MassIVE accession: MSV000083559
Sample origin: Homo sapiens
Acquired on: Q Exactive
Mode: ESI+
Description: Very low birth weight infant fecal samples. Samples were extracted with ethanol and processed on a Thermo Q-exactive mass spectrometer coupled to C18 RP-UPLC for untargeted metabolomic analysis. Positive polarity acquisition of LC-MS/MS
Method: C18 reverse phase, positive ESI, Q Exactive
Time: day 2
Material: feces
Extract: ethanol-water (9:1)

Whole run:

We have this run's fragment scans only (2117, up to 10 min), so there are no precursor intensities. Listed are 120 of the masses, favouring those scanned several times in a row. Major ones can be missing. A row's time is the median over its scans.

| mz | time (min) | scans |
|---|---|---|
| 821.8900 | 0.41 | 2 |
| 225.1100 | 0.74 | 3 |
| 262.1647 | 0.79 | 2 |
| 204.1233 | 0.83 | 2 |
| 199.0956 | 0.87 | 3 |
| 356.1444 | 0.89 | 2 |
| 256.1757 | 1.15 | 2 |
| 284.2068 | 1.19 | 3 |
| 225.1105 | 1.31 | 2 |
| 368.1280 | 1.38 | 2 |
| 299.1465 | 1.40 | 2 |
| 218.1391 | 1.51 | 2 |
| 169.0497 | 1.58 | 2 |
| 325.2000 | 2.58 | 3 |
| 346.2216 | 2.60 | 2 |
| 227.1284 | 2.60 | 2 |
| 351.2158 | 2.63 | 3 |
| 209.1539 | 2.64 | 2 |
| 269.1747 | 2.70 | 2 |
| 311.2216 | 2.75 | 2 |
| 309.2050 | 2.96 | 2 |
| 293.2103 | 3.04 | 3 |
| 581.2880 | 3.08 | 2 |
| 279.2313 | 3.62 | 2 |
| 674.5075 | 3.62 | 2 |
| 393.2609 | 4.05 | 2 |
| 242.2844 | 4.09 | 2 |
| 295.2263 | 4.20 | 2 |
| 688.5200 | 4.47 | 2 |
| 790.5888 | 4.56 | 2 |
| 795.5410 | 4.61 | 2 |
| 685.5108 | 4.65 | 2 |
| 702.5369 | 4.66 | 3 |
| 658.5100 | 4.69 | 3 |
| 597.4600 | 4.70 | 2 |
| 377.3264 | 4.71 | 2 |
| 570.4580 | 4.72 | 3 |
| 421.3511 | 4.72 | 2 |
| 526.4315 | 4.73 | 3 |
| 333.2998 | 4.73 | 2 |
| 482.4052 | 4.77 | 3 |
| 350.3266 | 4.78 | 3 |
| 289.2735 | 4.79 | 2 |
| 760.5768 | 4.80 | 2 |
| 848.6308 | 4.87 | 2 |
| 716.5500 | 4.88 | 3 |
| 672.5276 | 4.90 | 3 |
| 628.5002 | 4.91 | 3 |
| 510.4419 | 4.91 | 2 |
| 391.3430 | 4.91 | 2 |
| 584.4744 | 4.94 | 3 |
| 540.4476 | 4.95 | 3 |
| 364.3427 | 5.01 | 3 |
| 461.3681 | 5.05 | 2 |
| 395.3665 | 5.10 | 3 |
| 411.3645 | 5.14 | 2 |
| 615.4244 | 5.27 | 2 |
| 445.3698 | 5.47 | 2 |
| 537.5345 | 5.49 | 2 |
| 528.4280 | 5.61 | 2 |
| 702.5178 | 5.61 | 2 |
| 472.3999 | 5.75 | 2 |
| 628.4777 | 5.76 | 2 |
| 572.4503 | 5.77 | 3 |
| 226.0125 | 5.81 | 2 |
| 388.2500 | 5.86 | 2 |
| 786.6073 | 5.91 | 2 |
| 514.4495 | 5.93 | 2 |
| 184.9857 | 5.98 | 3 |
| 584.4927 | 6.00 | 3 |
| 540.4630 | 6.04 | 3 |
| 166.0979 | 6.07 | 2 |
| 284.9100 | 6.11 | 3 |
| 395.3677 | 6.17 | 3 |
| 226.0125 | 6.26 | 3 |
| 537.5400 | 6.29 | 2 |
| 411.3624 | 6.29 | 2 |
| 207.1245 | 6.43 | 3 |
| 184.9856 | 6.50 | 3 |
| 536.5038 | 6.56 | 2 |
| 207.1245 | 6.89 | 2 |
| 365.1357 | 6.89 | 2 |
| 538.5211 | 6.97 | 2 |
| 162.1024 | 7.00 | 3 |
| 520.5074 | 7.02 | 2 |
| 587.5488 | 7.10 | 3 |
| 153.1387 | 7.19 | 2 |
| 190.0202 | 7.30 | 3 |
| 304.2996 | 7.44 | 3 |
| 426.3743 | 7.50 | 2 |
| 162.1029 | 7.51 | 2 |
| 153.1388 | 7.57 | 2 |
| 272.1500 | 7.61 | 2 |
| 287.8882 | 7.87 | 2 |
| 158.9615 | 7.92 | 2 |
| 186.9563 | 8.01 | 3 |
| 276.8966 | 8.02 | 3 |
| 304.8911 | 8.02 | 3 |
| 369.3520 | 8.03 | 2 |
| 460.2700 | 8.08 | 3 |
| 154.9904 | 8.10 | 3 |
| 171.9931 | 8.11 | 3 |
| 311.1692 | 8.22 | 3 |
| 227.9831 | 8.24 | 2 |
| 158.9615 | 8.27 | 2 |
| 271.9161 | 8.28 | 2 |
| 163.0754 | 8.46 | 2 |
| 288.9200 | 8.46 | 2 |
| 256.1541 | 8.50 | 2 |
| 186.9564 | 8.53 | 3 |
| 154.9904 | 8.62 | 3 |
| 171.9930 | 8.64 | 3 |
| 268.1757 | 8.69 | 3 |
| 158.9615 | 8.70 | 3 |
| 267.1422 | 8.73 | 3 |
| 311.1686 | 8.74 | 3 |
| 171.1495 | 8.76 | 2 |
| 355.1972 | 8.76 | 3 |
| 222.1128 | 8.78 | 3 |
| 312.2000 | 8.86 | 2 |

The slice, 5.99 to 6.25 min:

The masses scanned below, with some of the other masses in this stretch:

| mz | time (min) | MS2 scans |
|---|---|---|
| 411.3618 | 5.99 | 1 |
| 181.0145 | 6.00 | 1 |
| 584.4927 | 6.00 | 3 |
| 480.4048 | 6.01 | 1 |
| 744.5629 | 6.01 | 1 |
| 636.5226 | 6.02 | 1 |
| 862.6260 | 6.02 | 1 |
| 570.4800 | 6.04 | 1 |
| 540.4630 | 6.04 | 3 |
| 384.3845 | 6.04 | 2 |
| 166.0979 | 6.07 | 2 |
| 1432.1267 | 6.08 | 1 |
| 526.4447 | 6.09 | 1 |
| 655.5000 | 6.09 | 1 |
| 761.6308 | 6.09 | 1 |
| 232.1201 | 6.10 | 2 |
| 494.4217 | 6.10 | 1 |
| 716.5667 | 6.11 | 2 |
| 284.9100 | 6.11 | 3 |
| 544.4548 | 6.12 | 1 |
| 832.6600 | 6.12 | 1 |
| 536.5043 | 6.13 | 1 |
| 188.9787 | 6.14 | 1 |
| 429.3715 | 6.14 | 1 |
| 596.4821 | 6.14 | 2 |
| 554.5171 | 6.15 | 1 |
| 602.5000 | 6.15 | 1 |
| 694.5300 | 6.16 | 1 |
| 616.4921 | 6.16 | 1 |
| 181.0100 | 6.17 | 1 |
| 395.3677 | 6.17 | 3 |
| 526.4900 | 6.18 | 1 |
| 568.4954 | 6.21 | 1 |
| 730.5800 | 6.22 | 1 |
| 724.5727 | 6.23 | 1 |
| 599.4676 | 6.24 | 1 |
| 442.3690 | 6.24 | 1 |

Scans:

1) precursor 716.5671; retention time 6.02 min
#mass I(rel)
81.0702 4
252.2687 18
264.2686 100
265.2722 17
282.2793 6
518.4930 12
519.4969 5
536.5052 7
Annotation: Probably HexCer 34:1;O3, C40H77NO9, as [M+H]+.
Fragment ions: 81.0702: C6H9+; 252.2687: C17H34N+; 264.2686: C18H34N+; 282.2793: C18H36NO+; 518.4930: C34H64NO2+; 536.5052: C34H66NO3+

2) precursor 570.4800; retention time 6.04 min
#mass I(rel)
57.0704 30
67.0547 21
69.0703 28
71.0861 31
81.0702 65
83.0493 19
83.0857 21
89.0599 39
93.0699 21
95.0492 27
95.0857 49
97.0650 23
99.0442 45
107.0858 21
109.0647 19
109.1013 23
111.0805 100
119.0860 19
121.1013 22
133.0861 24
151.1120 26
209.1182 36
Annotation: Fragments with one fitting formula: 121.1013 C9H13+, 119.0860 C9H11+, 109.1013 C8H13+, 107.0858 C8H11+, 95.0857 C7H11+, 93.0699 C7H9+, 89.0599 C4H9O2+, 83.0857 C6H11+, 81.0702 C6H9+, 71.0861 C5H11+, 69.0703 C5H9+, 67.0547 C5H7+, 57.0704 C4H9+.

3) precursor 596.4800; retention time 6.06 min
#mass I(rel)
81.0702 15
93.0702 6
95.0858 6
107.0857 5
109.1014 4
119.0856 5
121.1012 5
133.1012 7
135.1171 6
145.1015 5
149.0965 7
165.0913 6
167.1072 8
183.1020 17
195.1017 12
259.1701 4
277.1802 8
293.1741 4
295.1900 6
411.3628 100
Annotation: Fragments with one fitting formula: 135.1171 C10H15+, 133.1012 C10H13+, 121.1012 C9H13+, 107.0857 C8H11+, 95.0858 C7H11+, 93.0702 C7H9+, 81.0702 C6H9+. Candidate ion formulas, none certain: C35H67NO4P+ 0.17.

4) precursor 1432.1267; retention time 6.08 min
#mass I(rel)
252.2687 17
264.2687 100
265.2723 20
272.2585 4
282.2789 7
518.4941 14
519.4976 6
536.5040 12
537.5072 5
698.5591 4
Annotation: Comes out with scan 1, and the two masses fit one molecule, C40H77NO9, as [M+H]+ there and [2M+H]+ here. The ion is then C80H155N2O18+.
Fragment ions: 252.2687: C17H34N+; 264.2687: C18H34N+; 272.2585: C16H34NO2+; 282.2789: C18H36NO+; 518.4941: C34H64NO2+

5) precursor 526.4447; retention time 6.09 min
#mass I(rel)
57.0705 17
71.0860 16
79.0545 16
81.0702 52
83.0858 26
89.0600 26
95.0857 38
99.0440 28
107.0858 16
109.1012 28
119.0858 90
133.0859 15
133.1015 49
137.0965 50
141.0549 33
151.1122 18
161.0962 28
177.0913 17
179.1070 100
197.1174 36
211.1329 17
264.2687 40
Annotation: Tentative composition C31H60NO5+.
Fragment ions: 57.0705: C4H9+; 71.0860: C5H11+; 79.0545: C6H7+; 81.0702: C6H9+; 83.0858: C6H11+; 95.0857: C7H11+; 99.0440: C5H7O2+; 107.0858: C8H11+; 109.1012: C8H13+; 119.0858: C9H11+; 133.1015: C10H13+; 137.0965: C9H13O+; 141.0549: C7H9O3+; 151.1122: C10H15O+; 161.0962: C11H13O+; 177.0913: C11H13O2+; 179.1070: C11H15O2+; 197.1174: C11H17O3+; 211.1329: C12H19O3+; 264.2687: C18H34N+

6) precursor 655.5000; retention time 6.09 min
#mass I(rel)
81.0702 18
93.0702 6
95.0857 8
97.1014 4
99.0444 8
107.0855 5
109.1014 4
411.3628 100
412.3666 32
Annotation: Fragments with one fitting formula: 95.0857 C7H11+, 93.0702 C7H9+, 81.0702 C6H9+.

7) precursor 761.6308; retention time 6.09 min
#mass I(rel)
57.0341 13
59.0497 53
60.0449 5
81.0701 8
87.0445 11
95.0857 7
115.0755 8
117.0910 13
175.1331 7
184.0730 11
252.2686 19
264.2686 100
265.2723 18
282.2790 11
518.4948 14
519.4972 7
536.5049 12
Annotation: Tentatively the lipid HexCer 36:1;O3 (C42H81NO9, [M+NH4]+).
Fragment ions: 57.0341: C3H5O+; 59.0497: C3H7O+; 60.0449: C2H6NO+; 81.0701: C6H9+; 87.0445: C4H7O2+; 95.0857: C7H11+; 115.0755: C6H11O2+; 117.0910: C6H13O2+; 175.1331: C9H19O3+; 252.2686: C17H34N+; 264.2686: C18H34N+; 282.2790: C18H36NO+; 536.5049: C34H66NO3+

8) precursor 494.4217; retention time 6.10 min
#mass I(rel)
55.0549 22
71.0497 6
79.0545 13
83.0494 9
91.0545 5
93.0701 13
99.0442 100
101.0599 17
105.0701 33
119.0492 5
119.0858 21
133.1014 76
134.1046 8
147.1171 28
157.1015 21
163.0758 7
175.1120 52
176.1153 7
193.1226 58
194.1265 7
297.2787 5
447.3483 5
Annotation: Likely formula C30H52O4 ([M+NH4]+, ion C30H56NO4+).
Fragment ions: 55.0549: C4H7+; 71.0497: C4H7O+; 79.0545: C6H7+; 83.0494: C5H7O+; 91.0545: C7H7+; 93.0701: C7H9+; 99.0442: C5H7O2+; 101.0599: C5H9O2+; 105.0701: C8H9+; 119.0492: C8H7O+; 119.0858: C9H11+; 133.1014: C10H13+; 147.1171: C11H15+; 157.1015: C12H13+; 163.0758: C10H11O2+; 175.1120: C12H15O+; 193.1226: C12H17O2+; 297.2787: C19H37O2+

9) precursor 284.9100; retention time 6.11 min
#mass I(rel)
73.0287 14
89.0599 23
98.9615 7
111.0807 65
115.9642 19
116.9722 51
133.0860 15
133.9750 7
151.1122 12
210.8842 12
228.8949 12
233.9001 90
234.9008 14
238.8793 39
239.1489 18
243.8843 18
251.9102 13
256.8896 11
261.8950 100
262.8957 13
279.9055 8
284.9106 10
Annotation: Reads as inorganic or metal-containing ion.

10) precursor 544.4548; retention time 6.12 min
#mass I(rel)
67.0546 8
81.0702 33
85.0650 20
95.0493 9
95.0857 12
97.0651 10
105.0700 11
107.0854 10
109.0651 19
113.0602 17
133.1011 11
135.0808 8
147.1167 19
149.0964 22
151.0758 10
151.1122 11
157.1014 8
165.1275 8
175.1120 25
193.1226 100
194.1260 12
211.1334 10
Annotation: Likely formula C31H58O6 ([M+NH4]+, ion C31H62NO6+).
Fragment ions: 67.0546: C5H7+; 81.0702: C6H9+; 85.0650: C5H9O+; 95.0493: C6H7O+; 95.0857: C7H11+; 97.0651: C6H9O+; 105.0700: C8H9+; 107.0854: C8H11+; 109.0651: C7H9O+; 113.0602: C6H9O2+; 133.1011: C10H13+; 135.0808: C9H11O+; 147.1167: C11H15+; 149.0964: C10H13O+; 151.0758: C9H11O2+; 151.1122: C10H15O+; 157.1014: C12H13+; 165.1275: C11H17O+; 175.1120: C12H15O+; 193.1226: C12H17O2+; 211.1334: C12H19O3+

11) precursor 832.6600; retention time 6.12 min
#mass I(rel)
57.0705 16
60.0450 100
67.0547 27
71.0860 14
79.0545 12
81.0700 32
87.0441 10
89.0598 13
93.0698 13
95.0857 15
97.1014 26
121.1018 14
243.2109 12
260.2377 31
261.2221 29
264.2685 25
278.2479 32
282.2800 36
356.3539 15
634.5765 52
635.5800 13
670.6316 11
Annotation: Fragments with one fitting formula: 121.1018 C9H13+, 97.1014 C7H13+, 95.0857 C7H11+, 93.0698 C7H9+, 89.0598 C4H9O2+, 87.0441 C4H7O2+, 81.0700 C6H9+, 79.0545 C6H7+, 71.0860 C5H11+, 67.0547 C5H7+, 60.0450 C2H6NO+, 57.0705 C4H9+.

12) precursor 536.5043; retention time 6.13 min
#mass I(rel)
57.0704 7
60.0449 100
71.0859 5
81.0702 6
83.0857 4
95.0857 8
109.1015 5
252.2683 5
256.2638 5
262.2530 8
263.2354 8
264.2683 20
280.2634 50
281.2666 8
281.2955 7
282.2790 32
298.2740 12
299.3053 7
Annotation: Composition C34H66NO3+; not identified further.
Fragment ions: 57.0704: C4H9+; 60.0449: C2H6NO+; 71.0859: C5H11+; 81.0702: C6H9+; 83.0857: C6H11+; 95.0857: C7H11+; 109.1015: C8H13+; 252.2683: C17H34N+; 256.2638: C16H34NO+; 262.2530: C18H32N+; 264.2683: C18H34N+; 280.2634: C18H34NO+; 282.2790: C18H36NO+; 298.2740: C18H36NO2+

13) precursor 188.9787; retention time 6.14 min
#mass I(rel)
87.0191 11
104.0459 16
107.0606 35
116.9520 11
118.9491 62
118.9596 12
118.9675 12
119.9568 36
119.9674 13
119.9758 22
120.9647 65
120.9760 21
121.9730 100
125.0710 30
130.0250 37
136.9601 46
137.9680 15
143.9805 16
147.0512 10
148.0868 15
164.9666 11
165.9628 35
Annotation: Reads as inorganic or metal-containing ion.

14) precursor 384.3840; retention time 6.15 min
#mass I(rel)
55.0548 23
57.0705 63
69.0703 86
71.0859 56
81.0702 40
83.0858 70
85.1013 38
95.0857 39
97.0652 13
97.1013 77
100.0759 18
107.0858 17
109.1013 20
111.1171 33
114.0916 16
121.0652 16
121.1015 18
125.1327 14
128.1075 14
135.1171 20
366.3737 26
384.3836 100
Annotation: Composition C24H50NO2+; not identified further. Likely class: Fatty Acyls.
Fragment ions: 55.0548: C4H7+; 57.0705: C4H9+; 69.0703: C5H9+; 71.0859: C5H11+; 81.0702: C6H9+; 83.0858: C6H11+; 85.1013: C6H13+; 95.0857: C7H11+; 97.0652: C6H9O+; 97.1013: C7H13+; 100.0759: C5H10NO+; 107.0858: C8H11+; 109.1013: C8H13+; 111.1171: C8H15+; 114.0916: C6H12NO+; 121.1015: C9H13+; 125.1327: C9H17+; 128.1075: C7H14NO+; 135.1171: C10H15+; 366.3737: C24H48NO+ (loss of H2O); 384.3836: precursor

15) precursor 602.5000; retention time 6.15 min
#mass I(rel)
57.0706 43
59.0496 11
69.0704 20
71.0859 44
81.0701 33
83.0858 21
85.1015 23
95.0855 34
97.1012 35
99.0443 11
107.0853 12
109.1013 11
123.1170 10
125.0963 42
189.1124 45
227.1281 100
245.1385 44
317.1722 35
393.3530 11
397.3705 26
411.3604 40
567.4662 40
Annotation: Tentative composition C34H68NO7+.
Fragment ions: 57.0706: C4H9+; 59.0496: C3H7O+; 69.0704: C5H9+; 71.0859: C5H11+; 81.0701: C6H9+; 83.0858: C6H11+; 85.1015: C6H13+; 95.0855: C7H11+; 97.1012: C7H13+; 99.0443: C5H7O2+; 107.0853: C8H11+; 109.1013: C8H13+; 123.1170: C9H15+; 125.0963: C8H13O+; 189.1124: C9H17O4+; 227.1281: C12H19O4+; 245.1385: C12H21O5+; 397.3705: C25H49O3+; 567.4662: C34H63O6+ (loss of H2O + NH3)

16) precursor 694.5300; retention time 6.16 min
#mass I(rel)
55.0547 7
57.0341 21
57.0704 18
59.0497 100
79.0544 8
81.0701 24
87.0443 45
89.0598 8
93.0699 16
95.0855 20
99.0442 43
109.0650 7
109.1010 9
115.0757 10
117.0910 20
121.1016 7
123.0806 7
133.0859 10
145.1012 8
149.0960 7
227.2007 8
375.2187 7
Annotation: Fragments with one fitting formula: 145.1012 C11H13+, 121.1016 C9H13+, 109.1010 C8H13+, 95.0855 C7H11+, 93.0699 C7H9+, 89.0598 C4H9O2+, 87.0443 C4H7O2+, 81.0701 C6H9+, 79.0544 C6H7+, 59.0497 C3H7O+, 57.0704 C4H9+, 57.0341 C3H5O+, 55.0547 C4H7+. Candidate ion formulas, none certain: C40H72NO8+ 0.08.

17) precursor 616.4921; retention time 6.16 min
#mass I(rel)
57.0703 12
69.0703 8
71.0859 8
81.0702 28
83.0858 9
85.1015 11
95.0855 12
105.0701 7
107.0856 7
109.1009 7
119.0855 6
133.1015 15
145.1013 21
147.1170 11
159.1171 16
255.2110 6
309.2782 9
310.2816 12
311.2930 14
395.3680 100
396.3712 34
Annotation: Tentative composition C38H66NO5+. Another ion of the same compound would help confirm this.
Fragment ions: 57.0703: C4H9+; 69.0703: C5H9+; 71.0859: C5H11+; 81.0702: C6H9+; 83.0858: C6H11+; 85.1015: C6H13+; 95.0855: C7H11+; 105.0701: C8H9+; 107.0856: C8H11+; 109.1009: C8H13+; 119.0855: C9H11+; 133.1015: C10H13+; 145.1013: C11H13+; 147.1170: C11H15+; 159.1171: C12H15+; 255.2110: C19H27+; 309.2782: C20H37O2+; 311.2930: C20H39O2+; 395.3680: C29H47+

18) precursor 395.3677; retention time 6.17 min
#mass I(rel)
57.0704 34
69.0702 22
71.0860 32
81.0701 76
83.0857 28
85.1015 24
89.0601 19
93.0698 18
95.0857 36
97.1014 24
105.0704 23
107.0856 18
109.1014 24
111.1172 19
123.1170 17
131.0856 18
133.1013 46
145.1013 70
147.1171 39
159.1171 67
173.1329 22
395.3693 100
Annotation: Likely formula C29H50O2 ([M+H-2H2O]+, ion C29H47+). Likely class: Steroids and steroid derivatives.
Fragment ions: 57.0704: C4H9+; 69.0702: C5H9+; 71.0860: C5H11+; 81.0701: C6H9+; 83.0857: C6H11+; 85.1015: C6H13+; 93.0698: C7H9+; 95.0857: C7H11+; 97.1014: C7H13+; 105.0704: C8H9+; 107.0856: C8H11+; 109.1014: C8H13+; 111.1172: C8H15+; 123.1170: C9H15+; 131.0856: C10H11+; 133.1013: C10H13+; 145.1013: C11H13+; 147.1171: C11H15+; 159.1171: C12H15+; 173.1329: C13H17+; 395.3693: precursor

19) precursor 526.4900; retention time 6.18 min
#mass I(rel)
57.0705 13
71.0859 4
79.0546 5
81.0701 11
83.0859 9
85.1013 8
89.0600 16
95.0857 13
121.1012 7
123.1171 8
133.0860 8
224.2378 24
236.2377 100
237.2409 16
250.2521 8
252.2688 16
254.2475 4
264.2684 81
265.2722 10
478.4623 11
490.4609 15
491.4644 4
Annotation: Fragments with one fitting formula: 123.1171 C9H15+, 121.1012 C9H13+, 95.0857 C7H11+, 89.0600 C4H9O2+, 85.1013 C6H13+, 83.0859 C6H11+, 81.0701 C6H9+, 57.0705 C4H9+.

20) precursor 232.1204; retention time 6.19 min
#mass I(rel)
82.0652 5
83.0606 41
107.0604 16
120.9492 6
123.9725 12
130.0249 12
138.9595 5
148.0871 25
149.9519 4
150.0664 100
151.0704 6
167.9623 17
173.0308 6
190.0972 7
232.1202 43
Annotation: Likely formula C11H13N5O ([M+H]+, ion C11H14N5O+).
Fragment ions: 82.0652: C5H8N+; 83.0606: C4H7N2+; 107.0604: C6H7N2+; 148.0871: C8H10N3+ (loss of C3H4N2O); 150.0664: C7H8N3O+ (loss of C4H6N2); 190.0972: C10H12N3O+ (loss of CH2N2); 232.1202: precursor

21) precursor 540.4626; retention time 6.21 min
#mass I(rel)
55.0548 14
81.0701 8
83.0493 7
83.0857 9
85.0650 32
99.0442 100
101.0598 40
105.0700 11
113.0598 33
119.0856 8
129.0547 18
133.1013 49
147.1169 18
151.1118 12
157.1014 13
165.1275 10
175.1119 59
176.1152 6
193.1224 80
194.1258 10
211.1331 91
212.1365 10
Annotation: Tentative composition C32H62NO5+.
Fragment ions: 55.0548: C4H7+; 81.0701: C6H9+; 83.0493: C5H7O+; 83.0857: C6H11+; 85.0650: C5H9O+; 99.0442: C5H7O2+; 101.0598: C5H9O2+; 105.0700: C8H9+; 113.0598: C6H9O2+; 119.0856: C9H11+; 129.0547: C6H9O3+; 133.1013: C10H13+; 147.1169: C11H15+; 151.1118: C10H15O+; 157.1014: C12H13+; 165.1275: C11H17O+; 175.1119: C12H15O+; 193.1224: C12H17O2+; 211.1331: C12H19O3+

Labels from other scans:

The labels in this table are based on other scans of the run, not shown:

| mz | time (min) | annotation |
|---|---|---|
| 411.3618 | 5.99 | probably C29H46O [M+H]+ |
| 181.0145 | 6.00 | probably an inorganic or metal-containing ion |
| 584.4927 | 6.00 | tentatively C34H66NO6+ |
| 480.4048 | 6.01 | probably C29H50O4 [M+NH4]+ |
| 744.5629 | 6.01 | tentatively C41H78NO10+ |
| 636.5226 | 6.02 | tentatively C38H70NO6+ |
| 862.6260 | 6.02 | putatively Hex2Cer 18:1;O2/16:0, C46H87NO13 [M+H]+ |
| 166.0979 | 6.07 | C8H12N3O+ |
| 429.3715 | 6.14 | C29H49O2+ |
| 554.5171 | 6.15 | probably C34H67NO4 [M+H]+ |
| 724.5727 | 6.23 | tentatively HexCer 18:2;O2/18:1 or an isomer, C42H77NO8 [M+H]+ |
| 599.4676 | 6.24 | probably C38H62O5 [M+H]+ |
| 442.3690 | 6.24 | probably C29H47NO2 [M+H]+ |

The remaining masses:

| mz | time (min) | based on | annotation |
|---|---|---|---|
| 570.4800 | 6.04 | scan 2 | unknown |
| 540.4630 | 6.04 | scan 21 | tentatively C32H62NO5+ |
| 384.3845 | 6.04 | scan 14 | C24H50NO2+ |
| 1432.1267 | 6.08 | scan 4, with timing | probably [2M+H]+ of the molecule that gives 716.5667 (likely HexCer 34:1;O3) |
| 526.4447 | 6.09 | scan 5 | tentatively C31H60NO5+ |
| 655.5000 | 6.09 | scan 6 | unknown |
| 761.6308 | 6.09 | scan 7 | tentatively HexCer 36:1;O3, C42H81NO9 [M+NH4]+ |
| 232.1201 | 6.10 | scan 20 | probably C11H13N5O [M+H]+ |
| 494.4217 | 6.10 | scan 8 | probably C30H52O4 [M+NH4]+ |
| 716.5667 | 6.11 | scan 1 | likely HexCer 34:1;O3, C40H77NO9 [M+H]+ |
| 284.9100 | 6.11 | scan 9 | probably an inorganic or metal-containing ion |
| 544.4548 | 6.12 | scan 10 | probably C31H58O6 [M+NH4]+ |
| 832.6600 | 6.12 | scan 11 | unknown |
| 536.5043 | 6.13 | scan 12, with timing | probably [M+H-H2O]+ of the molecule that gives 554.5171 (C34H67NO4) |
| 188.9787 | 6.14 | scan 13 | probably an inorganic or metal-containing ion |
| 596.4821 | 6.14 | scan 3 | unknown |
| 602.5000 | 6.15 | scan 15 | tentatively C34H68NO7+ |
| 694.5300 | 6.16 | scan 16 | unknown |
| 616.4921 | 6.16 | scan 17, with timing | probably [M+NH4]+ of the molecule that gives 599.4676 (C38H62O5) |
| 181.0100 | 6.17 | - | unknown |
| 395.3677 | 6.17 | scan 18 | probably C29H50O2 [M+H-2H2O]+ |
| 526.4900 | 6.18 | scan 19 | unknown |
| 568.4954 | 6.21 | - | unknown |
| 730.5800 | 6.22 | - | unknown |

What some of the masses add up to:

- At 6.11 min, 2 masses probably come from one molecule, likely HexCer 34:1;O3 (C40H77NO9): 716.5667 [M+H]+ and 1432.1267 [2M+H]+.
- At 6.15 min, 2 masses probably come from one molecule, C34H67NO4: 554.5171 [M+H]+ and 536.5043 [M+H-H2O]+.
- At 6.24 min, 2 masses probably come from one molecule, C38H62O5: 599.4676 [M+H]+ and 616.4921 [M+NH4]+.